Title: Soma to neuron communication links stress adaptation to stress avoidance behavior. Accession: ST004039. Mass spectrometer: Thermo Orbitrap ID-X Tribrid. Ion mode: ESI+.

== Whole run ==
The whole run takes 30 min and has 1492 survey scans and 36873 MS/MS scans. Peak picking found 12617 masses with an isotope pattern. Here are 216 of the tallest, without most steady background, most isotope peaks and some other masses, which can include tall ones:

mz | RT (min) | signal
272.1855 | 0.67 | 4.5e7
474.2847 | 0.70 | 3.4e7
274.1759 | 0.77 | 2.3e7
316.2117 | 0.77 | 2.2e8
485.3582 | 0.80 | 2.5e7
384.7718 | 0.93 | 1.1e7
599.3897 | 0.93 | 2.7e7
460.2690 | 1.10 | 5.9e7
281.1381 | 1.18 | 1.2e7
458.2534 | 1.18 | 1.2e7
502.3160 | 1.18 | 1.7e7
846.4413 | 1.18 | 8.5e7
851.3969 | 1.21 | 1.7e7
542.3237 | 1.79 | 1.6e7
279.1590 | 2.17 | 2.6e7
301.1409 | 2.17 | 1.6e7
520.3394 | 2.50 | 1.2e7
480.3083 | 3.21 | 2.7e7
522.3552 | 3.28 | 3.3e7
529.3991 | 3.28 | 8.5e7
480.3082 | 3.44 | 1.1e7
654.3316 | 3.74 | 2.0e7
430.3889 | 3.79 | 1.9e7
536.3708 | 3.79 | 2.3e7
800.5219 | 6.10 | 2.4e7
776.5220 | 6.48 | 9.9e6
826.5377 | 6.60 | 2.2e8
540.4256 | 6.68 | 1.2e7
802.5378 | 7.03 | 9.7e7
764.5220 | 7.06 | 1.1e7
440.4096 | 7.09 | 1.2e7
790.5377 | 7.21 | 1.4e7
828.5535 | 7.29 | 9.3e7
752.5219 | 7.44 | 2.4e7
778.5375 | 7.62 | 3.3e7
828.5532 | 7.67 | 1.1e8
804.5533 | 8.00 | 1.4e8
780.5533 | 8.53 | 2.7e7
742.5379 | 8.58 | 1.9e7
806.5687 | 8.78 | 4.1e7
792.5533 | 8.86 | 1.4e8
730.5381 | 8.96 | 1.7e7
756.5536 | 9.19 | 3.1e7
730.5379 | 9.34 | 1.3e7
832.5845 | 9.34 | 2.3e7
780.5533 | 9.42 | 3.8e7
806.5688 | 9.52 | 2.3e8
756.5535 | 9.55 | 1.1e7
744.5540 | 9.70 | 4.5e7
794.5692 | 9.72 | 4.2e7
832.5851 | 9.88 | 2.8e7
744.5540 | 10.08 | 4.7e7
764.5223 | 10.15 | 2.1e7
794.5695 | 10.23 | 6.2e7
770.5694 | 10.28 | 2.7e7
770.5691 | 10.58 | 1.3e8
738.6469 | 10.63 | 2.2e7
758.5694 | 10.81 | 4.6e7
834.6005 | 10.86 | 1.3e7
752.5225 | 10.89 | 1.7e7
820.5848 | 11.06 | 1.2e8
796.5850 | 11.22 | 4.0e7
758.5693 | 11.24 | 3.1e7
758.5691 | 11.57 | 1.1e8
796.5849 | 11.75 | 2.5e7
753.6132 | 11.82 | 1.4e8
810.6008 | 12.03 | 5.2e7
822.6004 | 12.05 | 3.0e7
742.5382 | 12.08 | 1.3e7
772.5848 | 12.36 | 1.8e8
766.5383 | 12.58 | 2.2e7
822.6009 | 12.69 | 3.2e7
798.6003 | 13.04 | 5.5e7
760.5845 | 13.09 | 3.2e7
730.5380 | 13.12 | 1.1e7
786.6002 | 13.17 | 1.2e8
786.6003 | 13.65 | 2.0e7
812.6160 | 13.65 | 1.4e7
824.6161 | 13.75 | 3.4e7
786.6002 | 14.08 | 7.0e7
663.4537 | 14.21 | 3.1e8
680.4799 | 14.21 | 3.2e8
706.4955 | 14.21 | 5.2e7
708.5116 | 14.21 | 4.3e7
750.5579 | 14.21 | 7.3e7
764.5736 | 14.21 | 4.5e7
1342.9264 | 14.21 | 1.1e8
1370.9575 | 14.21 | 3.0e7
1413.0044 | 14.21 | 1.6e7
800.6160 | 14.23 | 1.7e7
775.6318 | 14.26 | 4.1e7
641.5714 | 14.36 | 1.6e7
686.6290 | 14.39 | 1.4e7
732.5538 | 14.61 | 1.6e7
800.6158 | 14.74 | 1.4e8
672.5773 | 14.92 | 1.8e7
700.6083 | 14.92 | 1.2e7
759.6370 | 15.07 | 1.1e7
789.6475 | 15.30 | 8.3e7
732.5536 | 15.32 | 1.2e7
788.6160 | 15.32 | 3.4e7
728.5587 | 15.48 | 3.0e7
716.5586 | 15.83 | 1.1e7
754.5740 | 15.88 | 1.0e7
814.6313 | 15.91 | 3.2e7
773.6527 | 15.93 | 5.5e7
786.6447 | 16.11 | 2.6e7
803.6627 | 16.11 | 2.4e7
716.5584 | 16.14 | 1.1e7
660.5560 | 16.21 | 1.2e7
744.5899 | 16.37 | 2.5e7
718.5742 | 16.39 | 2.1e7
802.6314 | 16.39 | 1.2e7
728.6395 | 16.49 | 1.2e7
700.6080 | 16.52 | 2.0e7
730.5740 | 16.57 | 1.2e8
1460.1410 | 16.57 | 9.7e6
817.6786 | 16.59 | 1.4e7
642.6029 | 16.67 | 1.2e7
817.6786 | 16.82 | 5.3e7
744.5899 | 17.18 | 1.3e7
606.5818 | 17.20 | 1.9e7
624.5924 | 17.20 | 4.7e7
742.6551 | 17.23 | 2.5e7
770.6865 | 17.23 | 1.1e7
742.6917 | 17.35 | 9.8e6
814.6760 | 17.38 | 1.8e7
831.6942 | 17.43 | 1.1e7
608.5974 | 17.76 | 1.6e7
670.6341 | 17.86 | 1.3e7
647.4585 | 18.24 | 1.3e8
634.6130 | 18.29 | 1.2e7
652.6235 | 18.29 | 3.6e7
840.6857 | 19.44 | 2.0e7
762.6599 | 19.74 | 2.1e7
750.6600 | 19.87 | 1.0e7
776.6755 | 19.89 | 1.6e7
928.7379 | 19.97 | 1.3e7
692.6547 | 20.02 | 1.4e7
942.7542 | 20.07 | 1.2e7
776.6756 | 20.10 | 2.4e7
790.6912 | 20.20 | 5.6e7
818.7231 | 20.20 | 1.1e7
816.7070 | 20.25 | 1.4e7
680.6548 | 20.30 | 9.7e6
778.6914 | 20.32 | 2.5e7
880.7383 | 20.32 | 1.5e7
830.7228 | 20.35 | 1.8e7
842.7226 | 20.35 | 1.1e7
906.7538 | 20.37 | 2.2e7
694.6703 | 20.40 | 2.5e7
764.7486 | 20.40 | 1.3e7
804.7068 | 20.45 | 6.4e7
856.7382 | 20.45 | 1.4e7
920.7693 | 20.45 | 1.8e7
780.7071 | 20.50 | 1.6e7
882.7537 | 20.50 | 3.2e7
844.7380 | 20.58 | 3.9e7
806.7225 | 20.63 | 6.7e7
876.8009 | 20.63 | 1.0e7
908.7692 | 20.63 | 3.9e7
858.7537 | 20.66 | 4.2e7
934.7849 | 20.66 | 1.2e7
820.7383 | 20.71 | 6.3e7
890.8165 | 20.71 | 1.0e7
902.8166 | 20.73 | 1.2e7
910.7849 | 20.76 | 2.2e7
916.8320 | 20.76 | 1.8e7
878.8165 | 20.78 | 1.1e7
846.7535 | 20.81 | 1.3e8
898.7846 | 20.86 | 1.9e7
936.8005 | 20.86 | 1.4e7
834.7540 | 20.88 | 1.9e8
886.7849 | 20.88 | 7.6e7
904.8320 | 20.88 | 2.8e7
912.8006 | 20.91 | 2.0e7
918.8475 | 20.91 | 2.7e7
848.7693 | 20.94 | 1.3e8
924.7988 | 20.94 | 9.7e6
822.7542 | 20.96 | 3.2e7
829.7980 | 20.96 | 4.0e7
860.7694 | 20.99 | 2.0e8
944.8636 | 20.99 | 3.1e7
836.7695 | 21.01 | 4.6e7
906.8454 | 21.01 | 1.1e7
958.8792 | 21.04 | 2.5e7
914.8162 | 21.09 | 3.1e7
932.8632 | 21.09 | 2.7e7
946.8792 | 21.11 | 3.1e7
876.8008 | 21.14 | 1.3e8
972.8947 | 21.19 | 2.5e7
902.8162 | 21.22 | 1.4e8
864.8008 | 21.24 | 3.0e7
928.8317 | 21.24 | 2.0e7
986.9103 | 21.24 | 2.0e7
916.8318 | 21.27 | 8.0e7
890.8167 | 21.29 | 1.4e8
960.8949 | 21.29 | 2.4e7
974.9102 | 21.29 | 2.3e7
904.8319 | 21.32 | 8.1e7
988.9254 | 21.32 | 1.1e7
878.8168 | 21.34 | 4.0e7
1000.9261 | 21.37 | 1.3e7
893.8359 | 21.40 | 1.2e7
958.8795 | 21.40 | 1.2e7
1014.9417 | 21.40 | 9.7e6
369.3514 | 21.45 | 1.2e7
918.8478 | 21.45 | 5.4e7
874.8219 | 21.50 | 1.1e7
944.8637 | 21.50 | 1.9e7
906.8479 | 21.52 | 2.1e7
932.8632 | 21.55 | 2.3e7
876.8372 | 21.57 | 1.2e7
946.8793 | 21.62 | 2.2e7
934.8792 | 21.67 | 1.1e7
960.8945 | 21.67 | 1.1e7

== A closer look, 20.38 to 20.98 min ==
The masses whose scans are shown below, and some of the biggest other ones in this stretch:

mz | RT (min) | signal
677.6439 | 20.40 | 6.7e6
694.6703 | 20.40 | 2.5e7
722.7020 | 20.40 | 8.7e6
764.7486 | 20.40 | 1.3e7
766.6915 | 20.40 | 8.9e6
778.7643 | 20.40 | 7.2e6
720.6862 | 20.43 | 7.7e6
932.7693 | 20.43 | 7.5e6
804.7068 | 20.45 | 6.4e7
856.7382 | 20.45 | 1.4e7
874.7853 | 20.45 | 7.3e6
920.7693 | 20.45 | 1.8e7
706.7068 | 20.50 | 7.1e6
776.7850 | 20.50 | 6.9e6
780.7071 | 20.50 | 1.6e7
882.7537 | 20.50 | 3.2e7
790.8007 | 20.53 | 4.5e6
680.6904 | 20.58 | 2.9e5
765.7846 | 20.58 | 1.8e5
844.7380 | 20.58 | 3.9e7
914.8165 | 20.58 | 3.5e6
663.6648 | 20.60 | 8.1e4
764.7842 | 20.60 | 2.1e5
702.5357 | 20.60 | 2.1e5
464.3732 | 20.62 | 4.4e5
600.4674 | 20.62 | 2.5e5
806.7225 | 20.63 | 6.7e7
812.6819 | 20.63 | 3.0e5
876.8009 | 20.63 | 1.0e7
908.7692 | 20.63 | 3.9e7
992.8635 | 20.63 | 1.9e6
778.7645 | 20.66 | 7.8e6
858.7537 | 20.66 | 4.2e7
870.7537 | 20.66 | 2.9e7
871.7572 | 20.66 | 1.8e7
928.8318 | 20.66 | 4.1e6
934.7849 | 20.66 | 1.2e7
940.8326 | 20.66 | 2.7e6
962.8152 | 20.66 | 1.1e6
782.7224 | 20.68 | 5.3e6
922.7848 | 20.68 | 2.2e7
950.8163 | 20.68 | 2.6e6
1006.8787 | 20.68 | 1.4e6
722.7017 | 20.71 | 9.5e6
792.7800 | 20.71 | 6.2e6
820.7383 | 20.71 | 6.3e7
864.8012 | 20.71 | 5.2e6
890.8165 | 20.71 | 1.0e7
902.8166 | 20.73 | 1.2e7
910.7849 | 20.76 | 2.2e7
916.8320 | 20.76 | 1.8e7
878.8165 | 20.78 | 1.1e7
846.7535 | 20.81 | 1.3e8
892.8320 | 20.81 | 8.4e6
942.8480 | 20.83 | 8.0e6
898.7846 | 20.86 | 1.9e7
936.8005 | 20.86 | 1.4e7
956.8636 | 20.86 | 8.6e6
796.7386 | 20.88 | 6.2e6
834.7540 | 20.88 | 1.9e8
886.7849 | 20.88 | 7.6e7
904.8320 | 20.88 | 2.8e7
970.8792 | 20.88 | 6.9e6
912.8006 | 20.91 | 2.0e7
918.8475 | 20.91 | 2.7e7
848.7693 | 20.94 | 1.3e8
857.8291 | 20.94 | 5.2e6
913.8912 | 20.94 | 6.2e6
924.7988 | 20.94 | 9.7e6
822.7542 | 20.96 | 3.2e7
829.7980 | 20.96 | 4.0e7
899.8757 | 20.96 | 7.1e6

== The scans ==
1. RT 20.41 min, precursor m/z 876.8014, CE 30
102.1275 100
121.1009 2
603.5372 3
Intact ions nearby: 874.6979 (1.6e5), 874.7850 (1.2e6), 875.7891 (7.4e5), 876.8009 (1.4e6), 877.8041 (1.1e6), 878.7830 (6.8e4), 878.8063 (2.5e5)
Composition C55H106NO6+; not identified further. Estimated probability 0.90. Class: Glycerolipids.

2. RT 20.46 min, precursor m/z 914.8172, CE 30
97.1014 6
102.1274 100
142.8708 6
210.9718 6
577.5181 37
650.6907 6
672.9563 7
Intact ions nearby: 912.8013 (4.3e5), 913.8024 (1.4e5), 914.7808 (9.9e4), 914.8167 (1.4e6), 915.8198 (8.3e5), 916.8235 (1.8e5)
Fragments: 577.5181 C37H69O4+, 97.1014 C7H13+. Best ion formula, uncertain: C58H108NO6+. Estimated probability 0.90. Class: Glycerolipids.

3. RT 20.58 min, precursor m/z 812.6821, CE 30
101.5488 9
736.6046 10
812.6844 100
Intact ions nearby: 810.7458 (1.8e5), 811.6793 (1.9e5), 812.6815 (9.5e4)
Best ion formula, uncertain: C50H92NaO6+. What was isolated is the M+1 isotope of that ion.

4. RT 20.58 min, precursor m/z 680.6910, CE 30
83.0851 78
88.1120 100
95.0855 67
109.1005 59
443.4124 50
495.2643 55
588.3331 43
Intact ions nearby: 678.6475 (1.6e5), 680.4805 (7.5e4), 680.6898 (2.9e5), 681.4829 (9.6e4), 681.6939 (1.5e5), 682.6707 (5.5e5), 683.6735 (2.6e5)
Assigned product ions: 109.1005 C8H13+, 95.0855 C7H11+, 83.0851 C6H11+. Best ion formula, uncertain: C44H90NO3+. Estimated probability 0.63.

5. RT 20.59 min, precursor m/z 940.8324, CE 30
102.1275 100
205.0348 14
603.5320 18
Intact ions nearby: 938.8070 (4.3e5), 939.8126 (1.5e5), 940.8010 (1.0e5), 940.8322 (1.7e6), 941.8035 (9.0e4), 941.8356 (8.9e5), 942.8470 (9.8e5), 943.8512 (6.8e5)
Best ion formula, uncertain: C60H110NO6+. Estimated probability 0.82.

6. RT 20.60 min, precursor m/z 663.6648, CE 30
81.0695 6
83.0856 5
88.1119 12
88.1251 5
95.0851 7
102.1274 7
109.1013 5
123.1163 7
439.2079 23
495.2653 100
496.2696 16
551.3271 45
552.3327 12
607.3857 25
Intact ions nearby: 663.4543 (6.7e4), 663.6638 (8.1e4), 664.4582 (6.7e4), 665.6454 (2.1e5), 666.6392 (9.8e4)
Fragments with one fitting formula: 123.1163 C9H15+, 102.1274 C6H16N+, 95.0851 C7H11+, 88.1119 C5H14N+, 81.0695 C6H9+. Formula: undetermined. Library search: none. The spectrum may be mixed.

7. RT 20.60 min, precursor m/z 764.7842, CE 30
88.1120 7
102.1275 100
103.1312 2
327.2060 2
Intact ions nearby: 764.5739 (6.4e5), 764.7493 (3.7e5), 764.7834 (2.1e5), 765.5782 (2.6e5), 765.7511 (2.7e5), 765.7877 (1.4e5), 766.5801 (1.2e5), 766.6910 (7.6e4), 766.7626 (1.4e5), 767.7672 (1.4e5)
Fragments with one fitting formula: 102.1275 C6H16N+, 88.1120 C5H14N+. Formula: undetermined. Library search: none. The spectrum may be mixed.

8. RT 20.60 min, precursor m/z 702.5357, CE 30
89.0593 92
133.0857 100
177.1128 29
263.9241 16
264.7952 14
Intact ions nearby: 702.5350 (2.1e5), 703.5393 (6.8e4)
Assigned product ions: 177.1128 C8H17O4+, 133.0857 C6H13O3+, 89.0593 C4H9O2+. C35H76NO12+; most likely C35H72O12 as [M+NH4]+. No structure assigned. Estimated probability 0.81. Class: Organooxygen compounds.
Candidates for C35H72O12 [M+NH4]+, with the chance of each:
  CCCCCCCCCCCCCOCCOCCOCCOCCOCCOCCOCCOCCOCCOCCOCCO: 0.49
  CC(C)CCCCCCCCCCOCCOCCOCCOCCOCCOCCOCCOCCOCCOCCOCCO: 0.03
  none of these: 0.48

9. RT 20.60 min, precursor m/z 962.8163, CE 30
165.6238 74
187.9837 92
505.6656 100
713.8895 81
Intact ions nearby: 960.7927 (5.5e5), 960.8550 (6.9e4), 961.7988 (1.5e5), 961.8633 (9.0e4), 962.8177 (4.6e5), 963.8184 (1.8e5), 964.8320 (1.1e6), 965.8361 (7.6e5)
Best ion formula, uncertain: C62H108NO6+. This scan alone may not settle the call. Much of the strong signal is not assigned to this ion.

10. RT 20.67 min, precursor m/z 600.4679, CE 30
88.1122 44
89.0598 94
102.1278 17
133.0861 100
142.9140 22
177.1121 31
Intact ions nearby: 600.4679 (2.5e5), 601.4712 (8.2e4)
Fragments: 177.1121 C8H17O4+, 133.0861 C6H13O3+, 89.0598 C4H9O2+. Composition C30H66NO10+; not identified further. Estimated probability 0.90. Class: Organooxygen compounds.

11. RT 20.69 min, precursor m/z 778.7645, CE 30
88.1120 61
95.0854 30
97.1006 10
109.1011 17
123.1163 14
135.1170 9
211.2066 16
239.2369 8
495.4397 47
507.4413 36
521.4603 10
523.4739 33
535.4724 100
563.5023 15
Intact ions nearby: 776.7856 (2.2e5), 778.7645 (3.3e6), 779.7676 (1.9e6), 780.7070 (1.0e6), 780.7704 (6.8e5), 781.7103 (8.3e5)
Best ion formula, uncertain: C50H100NO4+. This scan alone may not settle the call.

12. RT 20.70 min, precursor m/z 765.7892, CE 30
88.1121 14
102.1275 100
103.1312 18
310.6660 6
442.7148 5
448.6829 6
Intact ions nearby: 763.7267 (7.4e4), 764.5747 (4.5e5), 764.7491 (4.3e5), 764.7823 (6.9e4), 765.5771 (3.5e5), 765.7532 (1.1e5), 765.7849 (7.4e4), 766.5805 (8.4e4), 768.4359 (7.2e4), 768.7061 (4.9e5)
Fragments with one fitting formula: 102.1275 C6H16N+, 88.1121 C5H14N+. Formula: undetermined. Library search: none. The spectrum may be mixed.

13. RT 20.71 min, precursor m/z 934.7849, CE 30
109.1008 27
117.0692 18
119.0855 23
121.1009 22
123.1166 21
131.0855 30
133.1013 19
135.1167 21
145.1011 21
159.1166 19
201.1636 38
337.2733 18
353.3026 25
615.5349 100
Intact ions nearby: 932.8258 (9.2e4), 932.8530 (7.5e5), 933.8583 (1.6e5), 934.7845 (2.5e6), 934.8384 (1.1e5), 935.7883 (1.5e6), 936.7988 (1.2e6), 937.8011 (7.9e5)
Fragments: 615.5349 C40H71O4+, 201.1636 C15H21+, 131.0855 C10H11+. C60H104NO6+; most likely C60H100O6 as [M+NH4]+. No structure assigned. Estimated probability 0.99. Class: Glycerolipids.

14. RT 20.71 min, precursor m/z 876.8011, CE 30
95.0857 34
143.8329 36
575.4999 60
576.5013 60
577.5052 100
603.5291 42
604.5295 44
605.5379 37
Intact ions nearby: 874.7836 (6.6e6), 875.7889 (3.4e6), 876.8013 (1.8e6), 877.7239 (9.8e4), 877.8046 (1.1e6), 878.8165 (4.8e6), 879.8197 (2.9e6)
Best ion formula, uncertain: C55H106NO6+. Estimated probability 0.89. Class: Glycerolipids.

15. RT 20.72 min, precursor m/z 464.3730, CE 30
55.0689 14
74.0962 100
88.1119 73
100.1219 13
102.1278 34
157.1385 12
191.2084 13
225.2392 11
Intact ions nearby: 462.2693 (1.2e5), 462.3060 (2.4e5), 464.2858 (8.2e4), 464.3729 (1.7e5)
Composition C28H50NO4+; not identified further. Estimated probability 0.98.

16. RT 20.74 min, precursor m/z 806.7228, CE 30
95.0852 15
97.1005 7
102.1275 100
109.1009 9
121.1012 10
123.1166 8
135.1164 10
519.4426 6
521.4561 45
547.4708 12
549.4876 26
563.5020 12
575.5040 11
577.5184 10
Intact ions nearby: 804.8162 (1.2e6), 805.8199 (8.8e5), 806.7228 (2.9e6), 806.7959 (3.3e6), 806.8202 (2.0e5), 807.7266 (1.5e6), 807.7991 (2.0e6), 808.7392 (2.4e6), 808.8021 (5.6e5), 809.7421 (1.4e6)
Peaks explained: 549.4876 C35H65O4+, 521.4561 C33H61O4+, 95.0852 C7H11+. Composition C50H96NO6+; not identified further. Estimated probability 1.00. Class: Glycerolipids.

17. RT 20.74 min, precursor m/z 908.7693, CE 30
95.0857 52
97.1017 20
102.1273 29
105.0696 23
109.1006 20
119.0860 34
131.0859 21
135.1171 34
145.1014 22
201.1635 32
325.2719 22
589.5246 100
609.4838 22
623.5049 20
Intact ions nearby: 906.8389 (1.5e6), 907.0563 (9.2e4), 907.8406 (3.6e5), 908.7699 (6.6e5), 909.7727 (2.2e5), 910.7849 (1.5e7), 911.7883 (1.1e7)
Assigned ions: 119.0860 C9H11+, 95.0857 C7H11+. Composition C58H102NO6+; not identified further. Estimated probability 0.98. Class: Glycerolipids.

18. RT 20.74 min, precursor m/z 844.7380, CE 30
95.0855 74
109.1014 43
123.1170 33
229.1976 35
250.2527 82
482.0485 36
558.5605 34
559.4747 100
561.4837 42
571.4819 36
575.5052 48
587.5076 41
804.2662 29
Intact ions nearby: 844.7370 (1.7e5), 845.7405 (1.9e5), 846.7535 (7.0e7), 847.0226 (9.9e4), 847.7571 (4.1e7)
Fragments: 558.5605 C38H72NO+, 250.2527 C17H32N+, 109.1014 C8H13+, 95.0855 C7H11+. Best ion formula, uncertain: C53H98NO6+.

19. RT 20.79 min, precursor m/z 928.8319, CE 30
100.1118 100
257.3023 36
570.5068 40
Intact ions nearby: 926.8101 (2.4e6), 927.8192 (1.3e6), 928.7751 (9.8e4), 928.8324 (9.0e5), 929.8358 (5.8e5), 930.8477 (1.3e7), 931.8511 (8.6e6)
Composition C59H110NO6+; not identified further. Estimated probability 0.93. Class: Glycerolipids.

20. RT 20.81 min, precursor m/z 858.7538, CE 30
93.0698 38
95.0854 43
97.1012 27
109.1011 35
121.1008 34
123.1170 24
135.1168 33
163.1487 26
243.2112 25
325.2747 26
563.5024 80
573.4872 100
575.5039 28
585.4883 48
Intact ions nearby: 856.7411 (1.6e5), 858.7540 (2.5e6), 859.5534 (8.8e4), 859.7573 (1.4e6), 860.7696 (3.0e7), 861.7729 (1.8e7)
Assigned product ions: 585.4883 C38H65O4+, 573.4872 C37H65O4+, 563.5024 C36H67O4+. [M+NH4]+ of TG 51:4, C54H96O6 (rule-based lipid annotation).

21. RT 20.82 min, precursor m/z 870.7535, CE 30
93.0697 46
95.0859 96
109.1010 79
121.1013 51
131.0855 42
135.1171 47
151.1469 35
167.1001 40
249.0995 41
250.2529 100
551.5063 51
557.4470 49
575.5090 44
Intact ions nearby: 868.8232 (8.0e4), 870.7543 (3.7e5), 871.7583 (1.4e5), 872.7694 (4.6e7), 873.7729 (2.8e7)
Peaks explained: 250.2529 C17H32N+, 95.0859 C7H11+. Composition C55H100NO6+; not identified further. Estimated probability 0.99. Class: Glycerolipids.

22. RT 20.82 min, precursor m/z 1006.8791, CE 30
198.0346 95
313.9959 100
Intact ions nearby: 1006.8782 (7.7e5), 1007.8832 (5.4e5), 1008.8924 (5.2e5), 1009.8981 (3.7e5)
Best ion formula, uncertain: C65H116NO6+. This scan alone may not settle the call. Much of the strong signal is not assigned to this ion.

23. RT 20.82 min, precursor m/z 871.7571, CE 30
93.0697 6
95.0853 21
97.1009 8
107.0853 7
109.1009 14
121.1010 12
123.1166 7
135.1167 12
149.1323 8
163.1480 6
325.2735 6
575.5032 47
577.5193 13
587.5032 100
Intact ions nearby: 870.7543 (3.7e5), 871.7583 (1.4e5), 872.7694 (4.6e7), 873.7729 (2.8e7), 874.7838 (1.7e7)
Best ion formula, uncertain: C55H100NO6+.

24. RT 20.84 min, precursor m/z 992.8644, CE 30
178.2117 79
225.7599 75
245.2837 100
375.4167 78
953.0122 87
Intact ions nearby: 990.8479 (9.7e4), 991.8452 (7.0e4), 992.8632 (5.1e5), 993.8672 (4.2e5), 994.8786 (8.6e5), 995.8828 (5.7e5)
Best ion formula, uncertain: C64H114NO6+. Much of the strong signal is not assigned to this ion.

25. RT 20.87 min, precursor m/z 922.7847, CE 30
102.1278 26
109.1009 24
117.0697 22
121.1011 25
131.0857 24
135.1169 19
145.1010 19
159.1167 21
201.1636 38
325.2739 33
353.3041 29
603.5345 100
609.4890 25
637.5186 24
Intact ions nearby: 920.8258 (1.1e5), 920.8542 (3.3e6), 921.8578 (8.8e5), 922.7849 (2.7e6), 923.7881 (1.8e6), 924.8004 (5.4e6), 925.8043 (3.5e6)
Peaks explained: 603.5345 C39H71O4+, 353.3041 C22H41O3+, 325.2739 C20H37O3+, 201.1636 C15H21+. Composition C59H104NO6+; not identified further. Estimated probability 1.00. Class: Glycerolipids.

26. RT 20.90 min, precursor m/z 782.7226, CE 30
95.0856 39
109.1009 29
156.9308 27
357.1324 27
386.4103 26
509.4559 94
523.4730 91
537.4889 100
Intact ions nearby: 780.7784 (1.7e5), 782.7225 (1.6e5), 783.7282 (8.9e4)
Assigned ions: 509.4559 C32H61O4+, 109.1009 C8H13+, 95.0856 C7H11+. Level 3: TG 45:0 | C48H92O6 | [M+NH4]+.

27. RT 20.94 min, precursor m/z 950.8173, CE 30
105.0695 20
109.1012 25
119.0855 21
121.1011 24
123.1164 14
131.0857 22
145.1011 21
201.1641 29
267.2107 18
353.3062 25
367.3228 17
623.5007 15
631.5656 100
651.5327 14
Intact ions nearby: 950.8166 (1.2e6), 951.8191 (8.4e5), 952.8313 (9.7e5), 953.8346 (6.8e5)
Assigned product ions: 631.5656 C41H75O4+, 201.1641 C15H21+, 109.1012 C8H13+. Composition C61H108NO6+; not identified further. Estimated probability 1.00. Class: Glycerolipids.

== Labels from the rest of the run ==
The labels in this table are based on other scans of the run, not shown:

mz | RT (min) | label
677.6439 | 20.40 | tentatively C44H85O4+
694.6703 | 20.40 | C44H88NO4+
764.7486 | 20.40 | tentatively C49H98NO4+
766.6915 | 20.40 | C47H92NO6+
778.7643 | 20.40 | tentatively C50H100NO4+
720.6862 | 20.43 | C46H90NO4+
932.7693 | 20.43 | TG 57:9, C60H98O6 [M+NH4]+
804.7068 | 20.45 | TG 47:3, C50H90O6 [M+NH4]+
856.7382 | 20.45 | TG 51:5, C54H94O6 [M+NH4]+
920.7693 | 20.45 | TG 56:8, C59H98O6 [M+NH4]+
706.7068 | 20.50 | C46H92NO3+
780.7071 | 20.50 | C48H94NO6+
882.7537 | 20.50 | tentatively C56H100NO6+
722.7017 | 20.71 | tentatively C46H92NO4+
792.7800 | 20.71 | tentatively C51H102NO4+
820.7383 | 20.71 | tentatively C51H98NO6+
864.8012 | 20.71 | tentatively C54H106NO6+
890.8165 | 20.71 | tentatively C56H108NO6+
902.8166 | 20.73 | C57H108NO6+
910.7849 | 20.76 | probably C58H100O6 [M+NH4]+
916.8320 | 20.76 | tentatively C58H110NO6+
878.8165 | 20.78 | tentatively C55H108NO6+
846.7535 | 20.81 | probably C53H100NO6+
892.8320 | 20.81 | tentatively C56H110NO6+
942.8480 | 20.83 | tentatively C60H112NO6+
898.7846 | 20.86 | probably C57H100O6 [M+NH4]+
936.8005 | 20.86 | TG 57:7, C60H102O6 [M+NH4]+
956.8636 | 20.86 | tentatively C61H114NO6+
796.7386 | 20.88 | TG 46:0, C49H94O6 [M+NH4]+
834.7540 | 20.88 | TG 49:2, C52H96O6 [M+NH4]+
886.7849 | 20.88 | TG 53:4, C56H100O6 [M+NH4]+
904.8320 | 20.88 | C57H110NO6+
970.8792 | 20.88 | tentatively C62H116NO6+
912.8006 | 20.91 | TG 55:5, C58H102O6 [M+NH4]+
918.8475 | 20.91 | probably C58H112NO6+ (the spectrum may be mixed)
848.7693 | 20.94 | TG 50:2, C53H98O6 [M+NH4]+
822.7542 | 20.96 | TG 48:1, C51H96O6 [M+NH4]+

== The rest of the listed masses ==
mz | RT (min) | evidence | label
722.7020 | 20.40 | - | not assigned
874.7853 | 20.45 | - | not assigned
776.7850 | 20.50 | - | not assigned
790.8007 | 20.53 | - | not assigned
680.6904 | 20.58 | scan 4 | tentatively C44H90NO3+
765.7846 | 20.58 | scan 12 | not assigned
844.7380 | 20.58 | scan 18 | tentatively C53H98NO6+
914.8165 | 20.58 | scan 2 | tentatively C58H108NO6+
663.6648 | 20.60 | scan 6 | not assigned
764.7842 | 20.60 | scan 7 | not assigned
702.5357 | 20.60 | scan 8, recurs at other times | probably C35H72O12 [M+NH4]+ (perhaps background, or a peak's tail)
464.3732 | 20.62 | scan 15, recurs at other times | C28H50NO4+ (perhaps background, or a peak's tail)
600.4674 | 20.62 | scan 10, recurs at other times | C30H66NO10+ (perhaps background, or a peak's tail)
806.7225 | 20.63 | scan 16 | C50H96NO6+
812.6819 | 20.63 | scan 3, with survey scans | probably an isotope peak of 811.6788
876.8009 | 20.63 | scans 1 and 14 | C55H106NO6+
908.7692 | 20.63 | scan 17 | C58H102NO6+
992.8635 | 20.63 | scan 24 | tentatively C64H114NO6+ (the spectrum may be mixed)
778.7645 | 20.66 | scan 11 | tentatively C50H100NO4+
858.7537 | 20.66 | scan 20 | TG 51:4, C54H96O6 [M+NH4]+
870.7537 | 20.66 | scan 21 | C55H100NO6+
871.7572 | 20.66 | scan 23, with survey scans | probably an isotope peak of 870.7537
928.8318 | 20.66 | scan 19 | C59H110NO6+
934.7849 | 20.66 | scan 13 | probably C60H100O6 [M+NH4]+
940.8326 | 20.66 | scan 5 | tentatively C60H110NO6+
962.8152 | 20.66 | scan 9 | tentatively C62H108NO6+ (the spectrum may be mixed)
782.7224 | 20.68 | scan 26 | TG 45:0, C48H92O6 [M+NH4]+
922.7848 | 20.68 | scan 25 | C59H104NO6+
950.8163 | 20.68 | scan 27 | C61H108NO6+
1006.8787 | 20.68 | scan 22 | tentatively C65H116NO6+ (the spectrum may be mixed)
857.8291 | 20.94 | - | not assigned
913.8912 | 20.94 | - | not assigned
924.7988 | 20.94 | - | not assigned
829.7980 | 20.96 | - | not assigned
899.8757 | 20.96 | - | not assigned